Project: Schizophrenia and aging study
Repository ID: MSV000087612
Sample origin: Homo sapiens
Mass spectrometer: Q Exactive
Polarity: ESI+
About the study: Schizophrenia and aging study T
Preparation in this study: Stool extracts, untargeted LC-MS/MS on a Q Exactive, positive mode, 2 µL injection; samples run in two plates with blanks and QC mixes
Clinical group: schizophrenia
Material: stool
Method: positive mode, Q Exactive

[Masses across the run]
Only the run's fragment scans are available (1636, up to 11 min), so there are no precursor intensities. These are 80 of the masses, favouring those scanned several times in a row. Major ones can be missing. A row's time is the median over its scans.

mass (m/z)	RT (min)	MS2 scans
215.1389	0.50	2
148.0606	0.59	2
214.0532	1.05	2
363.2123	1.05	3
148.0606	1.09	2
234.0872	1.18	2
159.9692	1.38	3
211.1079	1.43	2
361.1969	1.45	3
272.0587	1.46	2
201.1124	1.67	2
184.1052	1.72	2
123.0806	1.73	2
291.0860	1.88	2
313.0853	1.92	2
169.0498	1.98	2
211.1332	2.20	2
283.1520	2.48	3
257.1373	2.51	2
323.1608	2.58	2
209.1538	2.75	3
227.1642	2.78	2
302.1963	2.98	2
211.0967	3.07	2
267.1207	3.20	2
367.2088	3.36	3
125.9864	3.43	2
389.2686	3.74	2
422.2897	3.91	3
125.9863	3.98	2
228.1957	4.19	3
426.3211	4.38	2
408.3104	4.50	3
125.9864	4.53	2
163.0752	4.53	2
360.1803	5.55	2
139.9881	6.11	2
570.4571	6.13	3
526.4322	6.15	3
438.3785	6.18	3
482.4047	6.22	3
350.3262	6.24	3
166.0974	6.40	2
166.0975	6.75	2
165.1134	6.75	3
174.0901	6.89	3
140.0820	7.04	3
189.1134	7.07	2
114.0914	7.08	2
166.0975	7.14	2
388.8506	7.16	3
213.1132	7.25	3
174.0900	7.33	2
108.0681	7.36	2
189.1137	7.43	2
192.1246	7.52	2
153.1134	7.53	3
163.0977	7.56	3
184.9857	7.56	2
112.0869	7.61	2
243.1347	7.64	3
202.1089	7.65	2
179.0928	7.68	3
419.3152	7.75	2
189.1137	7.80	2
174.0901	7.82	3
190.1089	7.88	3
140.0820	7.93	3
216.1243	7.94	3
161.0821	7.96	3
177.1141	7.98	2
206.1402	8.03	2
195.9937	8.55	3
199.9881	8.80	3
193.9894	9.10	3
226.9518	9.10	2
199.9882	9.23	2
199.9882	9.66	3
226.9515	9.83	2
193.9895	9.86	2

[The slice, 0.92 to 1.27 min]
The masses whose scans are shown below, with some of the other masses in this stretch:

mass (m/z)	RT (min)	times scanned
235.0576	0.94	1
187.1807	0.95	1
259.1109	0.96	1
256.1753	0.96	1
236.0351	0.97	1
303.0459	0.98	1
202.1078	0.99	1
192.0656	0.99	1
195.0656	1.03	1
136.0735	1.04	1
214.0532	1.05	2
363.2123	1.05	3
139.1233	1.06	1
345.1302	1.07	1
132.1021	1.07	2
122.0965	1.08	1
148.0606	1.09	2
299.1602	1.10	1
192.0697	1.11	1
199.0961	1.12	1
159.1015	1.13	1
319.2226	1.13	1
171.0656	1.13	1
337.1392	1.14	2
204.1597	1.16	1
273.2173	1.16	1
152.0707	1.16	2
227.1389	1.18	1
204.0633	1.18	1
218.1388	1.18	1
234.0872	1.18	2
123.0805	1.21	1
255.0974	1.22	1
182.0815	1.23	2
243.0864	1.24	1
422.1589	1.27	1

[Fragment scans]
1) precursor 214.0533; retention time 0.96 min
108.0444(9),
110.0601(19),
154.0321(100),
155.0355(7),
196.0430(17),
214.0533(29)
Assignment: Composition C9H12NO3S+; not identified further. Confidence 0.96.
Fragment ions:
m/z 214.0533 C9H12NO3S+ precursor
m/z 196.0430 C9H10NO2S+ loss of H2O
m/z 154.0321 C7H8NOS+ loss of C2H4O2
m/z 110.0601 C6H8NO+
m/z 108.0444 C6H6NO+

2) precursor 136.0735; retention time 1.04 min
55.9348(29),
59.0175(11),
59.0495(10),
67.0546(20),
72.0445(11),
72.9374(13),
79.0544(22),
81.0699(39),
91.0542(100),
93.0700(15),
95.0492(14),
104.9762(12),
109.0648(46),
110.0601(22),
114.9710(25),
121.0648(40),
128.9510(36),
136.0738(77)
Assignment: Ion formula probably C6H11NNaO+. Another ion of the same compound would help confirm this.

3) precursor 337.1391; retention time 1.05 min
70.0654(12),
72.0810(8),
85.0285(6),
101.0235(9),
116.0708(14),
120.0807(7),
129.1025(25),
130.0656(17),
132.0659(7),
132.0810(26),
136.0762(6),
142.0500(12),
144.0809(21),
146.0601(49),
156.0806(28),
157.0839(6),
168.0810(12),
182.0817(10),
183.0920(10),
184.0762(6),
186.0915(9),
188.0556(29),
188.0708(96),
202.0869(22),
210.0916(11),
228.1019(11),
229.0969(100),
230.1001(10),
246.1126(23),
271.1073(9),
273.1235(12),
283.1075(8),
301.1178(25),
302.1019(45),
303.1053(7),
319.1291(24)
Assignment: C16H21N2O6+; most likely C16H20N2O6 as [M+H]+. No structure assigned. Confidence 0.97.
Ranked candidates for C16H20N2O6 [M+H]+:
NC(Cc1cn(C2OCC(O)C(O)C2O)c2ccccc12)C(=O)O (0.08)
NC(Cc1c(C2OCC(O)C(O)C2O)[nH]c2ccccc12)C(=O)O (0.08)
NC(Cc1cn(C2OC(CO)C(O)C2O)c2ccccc12)C(=O)O (in silico) (0.05)
O=C(O)C1Cc2c([nH]c3ccccc23)C(C(O)C(O)C(O)CO)N1 (0.05)
other (0.74)
Fragment ions:
m/z 319.1291 C16H19N2O5+ loss of H2O
m/z 302.1019 C16H16NO5+ loss of H2O + NH3
m/z 301.1178 C16H17N2O4+ loss of 2 H2O
m/z 283.1075 C16H15N2O3+ loss of 3 H2O
m/z 273.1235 C15H17N2O3+ loss of CH2O2 + H2O
m/z 271.1073 C15H15N2O3+
m/z 246.1126 C14H16NO3+ loss of C2H5NO3
m/z 229.0969 C13H13N2O2+
m/z 228.1019 C14H14NO2+
m/z 210.0916 C14H12NO+
m/z 202.0869 C12H12NO2+
m/z 188.0708 C11H10NO2+
m/z 188.0556 C7H10NO5+
m/z 186.0915 C12H12NO+
m/z 184.0762 C12H10NO+
m/z 183.0920 C12H11N2+
m/z 182.0817 C9H12NO3+
m/z 168.0810 C12H10N+
m/z 156.0806 C11H10N+
m/z 146.0601 C9H8NO+
m/z 144.0809 C10H10N+
m/z 142.0500 C6H8NO3+
m/z 136.0762 C8H10NO+
m/z 132.0810 C9H10N+
m/z 132.0659 C5H10NO3+
m/z 130.0656 C9H8N+
m/z 129.1025 C6H13N2O+
m/z 120.0807 C8H10N+
m/z 116.0708 C5H10NO2+
m/z 101.0235 C4H5O3+
m/z 85.0285 C4H5O2+
m/z 72.0810 C4H10N+
m/z 70.0654 C4H8N+

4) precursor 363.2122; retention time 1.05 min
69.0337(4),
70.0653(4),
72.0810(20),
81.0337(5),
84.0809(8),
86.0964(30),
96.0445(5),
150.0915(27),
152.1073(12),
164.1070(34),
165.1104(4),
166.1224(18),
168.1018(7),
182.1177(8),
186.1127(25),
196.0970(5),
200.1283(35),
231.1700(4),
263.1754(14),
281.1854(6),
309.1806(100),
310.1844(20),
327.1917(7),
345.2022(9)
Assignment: C16H31N2O7+; most likely C16H30N2O7 as [M+H]+. No structure assigned. Confidence 0.96.
Fragment ions:
m/z 345.2022 C16H29N2O6+ loss of H2O
m/z 327.1917 C16H27N2O5+ loss of 2 H2O
m/z 309.1806 C16H25N2O4+ loss of 3 H2O
m/z 281.1854 C15H25N2O3+
m/z 263.1754 C15H23N2O2+
m/z 231.1700 C11H23N2O3+
m/z 200.1283 C10H18NO3+
m/z 196.0970 C10H14NO3+
m/z 186.1127 C9H16NO3+
m/z 182.1177 C10H16NO2+
m/z 168.1018 C9H14NO2+
m/z 166.1224 C10H16NO+
m/z 164.1070 C10H14NO+
m/z 152.1073 C9H14NO+
m/z 150.0915 C9H12NO+
m/z 96.0445 C5H6NO+
m/z 86.0964 C5H12N+
m/z 84.0809 C5H10N+
m/z 81.0337 C5H5O+
m/z 72.0810 C4H10N+
m/z 70.0653 C4H8N+
m/z 69.0337 C4H5O+

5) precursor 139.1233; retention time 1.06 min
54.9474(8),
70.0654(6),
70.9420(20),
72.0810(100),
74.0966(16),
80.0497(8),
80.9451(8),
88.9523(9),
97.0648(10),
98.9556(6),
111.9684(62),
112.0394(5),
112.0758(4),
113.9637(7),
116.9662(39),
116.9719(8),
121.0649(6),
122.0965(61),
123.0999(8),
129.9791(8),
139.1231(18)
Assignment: C8H15N2+; most likely C8H14N2 as [M+H]+. No structure assigned. Confidence 0.90.
Ranked candidates for C8H14N2 [M+H]+:
4-pyrrol-1-ylbutan-1-amine, NCCCCn1cccc1 (0.41)
other (0.59)
Fragment ions:
m/z 139.1231 C8H15N2+ precursor
m/z 122.0965 C8H12N+ loss of NH3
m/z 80.0497 C5H6N+ loss of C3H9N
m/z 74.0966 C4H12N+ loss of C4H3N
m/z 72.0810 C4H10N+ loss of C4H5N
m/z 70.0654 C4H8N+ loss of C4H7N

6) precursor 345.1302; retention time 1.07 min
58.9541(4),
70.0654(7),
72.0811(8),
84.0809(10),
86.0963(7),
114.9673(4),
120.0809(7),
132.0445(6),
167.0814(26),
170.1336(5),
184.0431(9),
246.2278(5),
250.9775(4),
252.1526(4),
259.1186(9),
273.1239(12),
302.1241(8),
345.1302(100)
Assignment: Neutral losses: HNCO to 302.1241. Small ions: 167.0814 C8H11N2O2+, 120.0809 C8H10N+, 86.0963 C5H12N+, 84.0809 C5H10N+, 72.0811 C4H10N+, 70.0654 C4H8N+. Often a marker: 120.0809 (phenylalanine immonium), 86.0963 (leucine or isoleucine immonium), 84.0809 (lysine or pipecolate immonium); isomers are possible. Candidate ion formulas, none certain: C15H17N6O4+, score 0.18. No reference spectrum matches.

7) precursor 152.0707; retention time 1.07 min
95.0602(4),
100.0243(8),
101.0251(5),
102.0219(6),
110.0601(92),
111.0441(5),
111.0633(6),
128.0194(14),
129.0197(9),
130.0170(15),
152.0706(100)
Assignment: [M+H]+ of C8H9NO2: Acetaminophen, CC(=O)Nc1ccc(O)cc1. Confidence 0.91. Likely class: Phenols.
Ranked candidates for C8H9NO2 [M+H]+:
Acetaminophen, CC(=O)Nc1ccc(O)cc1 (0.91)
other (0.09)
Fragment ions:
m/z 152.0706 C8H10NO2+ precursor
m/z 111.0441 C6H7O2+ loss of C2H3N
m/z 110.0601 C6H8NO+ loss of C2H2O

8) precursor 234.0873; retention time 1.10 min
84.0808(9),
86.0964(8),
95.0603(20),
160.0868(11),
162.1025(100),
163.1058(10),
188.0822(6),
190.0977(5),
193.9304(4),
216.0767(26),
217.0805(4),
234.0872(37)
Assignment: Composition C11H12N3O3+; not identified further. Confidence 0.97.
Ranked candidates for C11H11N3O3 [M+H]+:
O=Cc1cccn1C(Cc1cnc[nH]1)C(=O)O (in silico) (0.16)
other (0.84)
Fragment ions:
m/z 234.0872 C11H12N3O3+ precursor
m/z 216.0767 C11H10N3O2+ loss of H2O
m/z 190.0977 C10H12N3O+ loss of CO2
m/z 188.0822 C10H10N3O+ loss of CH2O2
m/z 162.1025 C9H12N3+ loss of C2O3
m/z 160.0868 C9H10N3+ loss of C2H2O3
m/z 95.0603 C5H7N2+

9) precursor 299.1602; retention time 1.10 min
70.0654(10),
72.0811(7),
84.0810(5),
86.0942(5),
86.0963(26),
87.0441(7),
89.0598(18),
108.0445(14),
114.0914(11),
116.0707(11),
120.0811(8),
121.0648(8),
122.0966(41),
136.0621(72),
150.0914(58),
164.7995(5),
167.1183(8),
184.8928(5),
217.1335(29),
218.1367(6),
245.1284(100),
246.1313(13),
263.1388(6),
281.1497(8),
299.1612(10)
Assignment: Ion formula probably C14H23N2O5+. Confidence 0.53.
Fragment ions:
m/z 299.1612 C14H23N2O5+ precursor
m/z 281.1497 C14H21N2O4+ loss of H2O
m/z 263.1388 C14H19N2O3+ loss of 2 H2O
m/z 245.1284 C14H17N2O2+ loss of 3 H2O
m/z 217.1335 C13H17N2O+
m/z 167.1183 C9H15N2O+
m/z 150.0914 C9H12NO+
m/z 122.0966 C8H12N+
m/z 121.0648 C8H9O+
m/z 120.0811 C8H10N+
m/z 116.0707 C5H10NO2+
m/z 114.0914 C6H12NO+
m/z 108.0445 C6H6NO+
m/z 89.0598 C4H9O2+
m/z 87.0441 C4H7O2+
m/z 86.0963 C5H12N+
m/z 84.0810 C5H10N+
m/z 72.0811 C4H10N+
m/z 70.0654 C4H8N+

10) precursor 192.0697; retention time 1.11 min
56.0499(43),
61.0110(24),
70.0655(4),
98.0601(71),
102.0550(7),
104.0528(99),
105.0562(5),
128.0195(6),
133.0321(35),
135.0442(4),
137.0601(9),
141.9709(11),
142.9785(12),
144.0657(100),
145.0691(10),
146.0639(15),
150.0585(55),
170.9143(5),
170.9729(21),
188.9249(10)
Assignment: Neutral formula C7H13NO3S ([M+H]+); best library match N-acetyl-dl-methionine, SMILES S(C)CCC(NC(C)=O)C(=O)O. The spectrum does not separate it from CCCC(=O)NC(CS)C(=O)O. Class: Organic acids and derivatives / Carboxylic acids and derivatives.
Fragment ions:
m/z 150.0585 C5H12NO2S+ loss of C2H2O
m/z 146.0639 C6H12NOS+ loss of CH2O2
m/z 144.0657 C6H10NO3+ loss of CH4S
m/z 133.0321 C5H9O2S+ loss of C2H5NO
m/z 104.0528 C4H10NS+ loss of C3H4O3
m/z 102.0550 C4H8NO2+ loss of C3H6OS
m/z 98.0601 C5H8NO+ loss of C2H6O2S
m/z 61.0110 C2H5S+
m/z 56.0499 C3H6N+

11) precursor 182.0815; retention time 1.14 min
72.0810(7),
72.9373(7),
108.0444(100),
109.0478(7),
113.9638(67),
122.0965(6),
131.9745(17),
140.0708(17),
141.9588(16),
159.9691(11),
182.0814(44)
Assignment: Tentatively N-(4-hydroxy-3-methoxyphenyl)acetamide, COc1cc(NC(C)=O)ccc1O or a related isomer (C9H11NO3, [M+H]+). Confidence 0.51.
Ranked candidates for C9H11NO3 [M+H]+:
N-(4-hydroxy-3-methoxyphenyl)acetamide, COc1cc(NC(C)=O)ccc1O (0.30)
other (0.70)
Fragment ions:
m/z 182.0814 C9H12NO3+ precursor
m/z 140.0708 C7H10NO2+ loss of C2H2O
m/z 108.0444 C6H6NO+ loss of C3H6O2

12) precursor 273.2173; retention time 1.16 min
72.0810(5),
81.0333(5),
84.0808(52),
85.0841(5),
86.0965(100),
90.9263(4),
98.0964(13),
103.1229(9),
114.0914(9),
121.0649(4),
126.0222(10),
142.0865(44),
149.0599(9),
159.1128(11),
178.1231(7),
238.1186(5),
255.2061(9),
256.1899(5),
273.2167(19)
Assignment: C14H29N2O3+; most likely C14H28N2O3 as [M+H]+. No structure assigned. Confidence 0.87.
Fragment ions:
m/z 273.2167 C14H29N2O3+ precursor
m/z 256.1899 C14H26NO3+ loss of NH3
m/z 255.2061 C14H27N2O2+ loss of H2O
m/z 178.1231 C11H16NO+
m/z 159.1128 C7H15N2O2+
m/z 149.0599 C9H9O2+
m/z 142.0865 C7H12NO2+
m/z 121.0649 C8H9O+
m/z 114.0914 C6H12NO+
m/z 103.1229 C5H15N2+
m/z 98.0964 C6H12N+
m/z 86.0965 C5H12N+
m/z 84.0808 C5H10N+
m/z 81.0333 C5H5O+
m/z 72.0810 C4H10N+

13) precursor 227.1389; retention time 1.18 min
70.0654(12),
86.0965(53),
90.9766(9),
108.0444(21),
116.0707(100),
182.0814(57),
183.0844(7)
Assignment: Composition C11H19N2O3+; not identified further. Confidence 1.00.
Fragment ions:
m/z 182.0814 C9H12NO3+ loss of C2H7N
m/z 116.0707 C5H10NO2+
m/z 108.0444 C6H6NO+
m/z 86.0965 C5H12N+
m/z 70.0654 C4H8N+

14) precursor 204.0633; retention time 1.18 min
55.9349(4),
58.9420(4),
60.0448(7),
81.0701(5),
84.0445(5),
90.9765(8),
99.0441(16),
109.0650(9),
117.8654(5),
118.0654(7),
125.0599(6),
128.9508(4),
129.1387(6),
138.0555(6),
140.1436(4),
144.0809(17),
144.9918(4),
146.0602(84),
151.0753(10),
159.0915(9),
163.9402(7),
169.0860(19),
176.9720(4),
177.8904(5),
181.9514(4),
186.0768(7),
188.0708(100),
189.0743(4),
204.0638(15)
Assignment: Appears at about the same time as scan 11, and the two masses fit one molecule, C9H11NO3, as [M+H]+ there and [M+Na]+ here. The ion is then C9H11NNaO3+.

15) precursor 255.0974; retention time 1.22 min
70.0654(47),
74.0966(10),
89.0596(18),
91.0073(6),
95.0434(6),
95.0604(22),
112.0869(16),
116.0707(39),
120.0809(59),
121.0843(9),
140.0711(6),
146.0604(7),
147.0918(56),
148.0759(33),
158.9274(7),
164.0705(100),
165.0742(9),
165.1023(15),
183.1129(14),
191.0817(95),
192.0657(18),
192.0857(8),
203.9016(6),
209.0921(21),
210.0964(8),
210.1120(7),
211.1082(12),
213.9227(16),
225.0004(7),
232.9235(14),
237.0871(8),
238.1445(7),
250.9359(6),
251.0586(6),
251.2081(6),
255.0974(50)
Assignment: Composition C11H15N2O5+; not identified further. Confidence 0.99. Likely class: Carboxylic acids and derivatives.
Fragment ions:
m/z 255.0974 C11H15N2O5+ precursor
m/z 237.0871 C11H13N2O4+ loss of H2O
m/z 211.1082 C10H15N2O3+ loss of CO2
m/z 209.0921 C10H13N2O3+ loss of CH2O2
m/z 192.0657 C10H10NO3+ loss of CH5NO2
m/z 191.0817 C10H11N2O2+ loss of CH2O2 + H2O
m/z 183.1129 C9H15N2O2+ loss of C2O3
m/z 165.1023 C9H13N2O+ loss of C2H2O4
m/z 164.0705 C9H10NO2+ loss of C2H5NO3
m/z 148.0759 C9H10NO+
m/z 147.0918 C9H11N2+
m/z 146.0604 C9H8NO+
m/z 140.0711 C7H10NO2+
m/z 120.0809 C8H10N+
m/z 116.0707 C5H10NO2+
m/z 95.0604 C5H7N2+
m/z 89.0596 C4H9O2+
m/z 70.0654 C4H8N+

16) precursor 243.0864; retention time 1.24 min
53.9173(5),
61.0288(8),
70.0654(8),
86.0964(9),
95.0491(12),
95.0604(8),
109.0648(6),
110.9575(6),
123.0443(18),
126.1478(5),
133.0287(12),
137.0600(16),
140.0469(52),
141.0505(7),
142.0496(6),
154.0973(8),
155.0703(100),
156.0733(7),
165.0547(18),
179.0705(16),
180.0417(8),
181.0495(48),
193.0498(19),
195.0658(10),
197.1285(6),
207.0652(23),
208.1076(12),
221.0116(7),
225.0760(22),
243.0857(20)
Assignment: C11H15O6+; most likely C11H14O6 as [M+H]+. No structure assigned. Confidence 0.96. Likely class: Organooxygen compounds.
Ranked candidates for C11H14O6 [M+H]+:
2,3-dihydroxy-1-(4-hydroxy-3,5-dimethoxyphenyl)propan-1-one, COc1cc(C(=O)C(O)CO)cc(OC)c1O (0.48)
methyl 2-hydroxy-2-(4-hydroxy-3,5-dimethoxyphenyl)acetate, COC(=O)C(O)c1cc(OC)c(O)c(OC)c1 (0.04)
other (0.48)
Fragment ions:
m/z 243.0857 C11H15O6+ precursor
m/z 225.0760 C11H13O5+ loss of H2O
m/z 207.0652 C11H11O4+ loss of 2 H2O
m/z 195.0658 C10H11O4+ loss of CH4O2
m/z 193.0498 C10H9O4+
m/z 181.0495 C9H9O4+ loss of C2H6O2
m/z 179.0705 C10H11O3+ loss of CH2O2 + H2O
m/z 165.0547 C9H9O3+ loss of C2H6O3
m/z 155.0703 C8H11O3+ loss of C3H4O3
m/z 140.0469 C7H8O3+•
m/z 137.0600 C8H9O2+
m/z 133.0287 C8H5O2+
m/z 123.0443 C7H7O2+
m/z 109.0648 C7H9O+
m/z 95.0491 C6H7O+
m/z 61.0288 C2H5O2+

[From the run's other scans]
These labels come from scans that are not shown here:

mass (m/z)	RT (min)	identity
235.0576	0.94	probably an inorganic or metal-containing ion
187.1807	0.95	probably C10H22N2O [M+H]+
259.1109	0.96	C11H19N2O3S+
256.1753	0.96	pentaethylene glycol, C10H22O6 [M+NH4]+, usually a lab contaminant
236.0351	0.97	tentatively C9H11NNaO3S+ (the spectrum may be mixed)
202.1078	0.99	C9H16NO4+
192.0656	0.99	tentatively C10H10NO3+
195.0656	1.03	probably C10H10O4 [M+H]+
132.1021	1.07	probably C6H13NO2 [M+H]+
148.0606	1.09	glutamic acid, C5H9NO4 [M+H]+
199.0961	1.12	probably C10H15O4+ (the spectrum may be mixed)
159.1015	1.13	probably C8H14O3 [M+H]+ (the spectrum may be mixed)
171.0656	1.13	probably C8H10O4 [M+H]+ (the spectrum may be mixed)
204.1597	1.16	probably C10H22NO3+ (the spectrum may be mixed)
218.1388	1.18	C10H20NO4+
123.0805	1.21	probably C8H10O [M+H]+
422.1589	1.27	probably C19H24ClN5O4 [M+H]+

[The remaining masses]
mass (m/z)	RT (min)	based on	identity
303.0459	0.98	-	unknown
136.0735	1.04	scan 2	tentatively C6H11NNaO+
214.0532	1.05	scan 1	C9H12NO3S+
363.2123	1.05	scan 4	probably C16H30N2O7 [M+H]+
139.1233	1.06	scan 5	probably C8H14N2 [M+H]+
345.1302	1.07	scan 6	unknown
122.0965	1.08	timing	probably [M+H-NH3]+ of the molecule that gives 139.1233 (C8H14N2)
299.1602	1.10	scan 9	tentatively C14H23N2O5+
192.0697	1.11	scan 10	putatively N-acetyl-dl-methionine or an isomer, C7H13NO3S [M+H]+
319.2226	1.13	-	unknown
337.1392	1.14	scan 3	probably C16H20N2O6 [M+H]+
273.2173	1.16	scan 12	probably C14H28N2O3 [M+H]+
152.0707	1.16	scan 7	Acetaminophen, C8H9NO2 [M+H]+
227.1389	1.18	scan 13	C11H19N2O3+
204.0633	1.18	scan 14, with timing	probably [M+Na]+ of the molecule that gives 182.0815 (tentatively N-(4-hydroxy-3-methoxyphenyl)acetamide or an isomer)
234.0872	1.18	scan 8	C11H12N3O3+
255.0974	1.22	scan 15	C11H15N2O5+
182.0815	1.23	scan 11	tentatively N-(4-hydroxy-3-methoxyphenyl)acetamide or an isomer, C9H11NO3 [M+H]+
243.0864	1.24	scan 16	probably C11H14O6 [M+H]+

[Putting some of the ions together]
- At 1.06 min, 2 masses probably come from one molecule, C8H14N2: 139.1233 [M+H]+ and 122.0965 [M+H-NH3]+.
- At 1.23 min, 2 masses probably come from one molecule, tentatively N-(4-hydroxy-3-methoxyphenyl)acetamide or an isomer (C9H11NO3): 182.0815 [M+H]+ and 204.0633 [M+Na]+.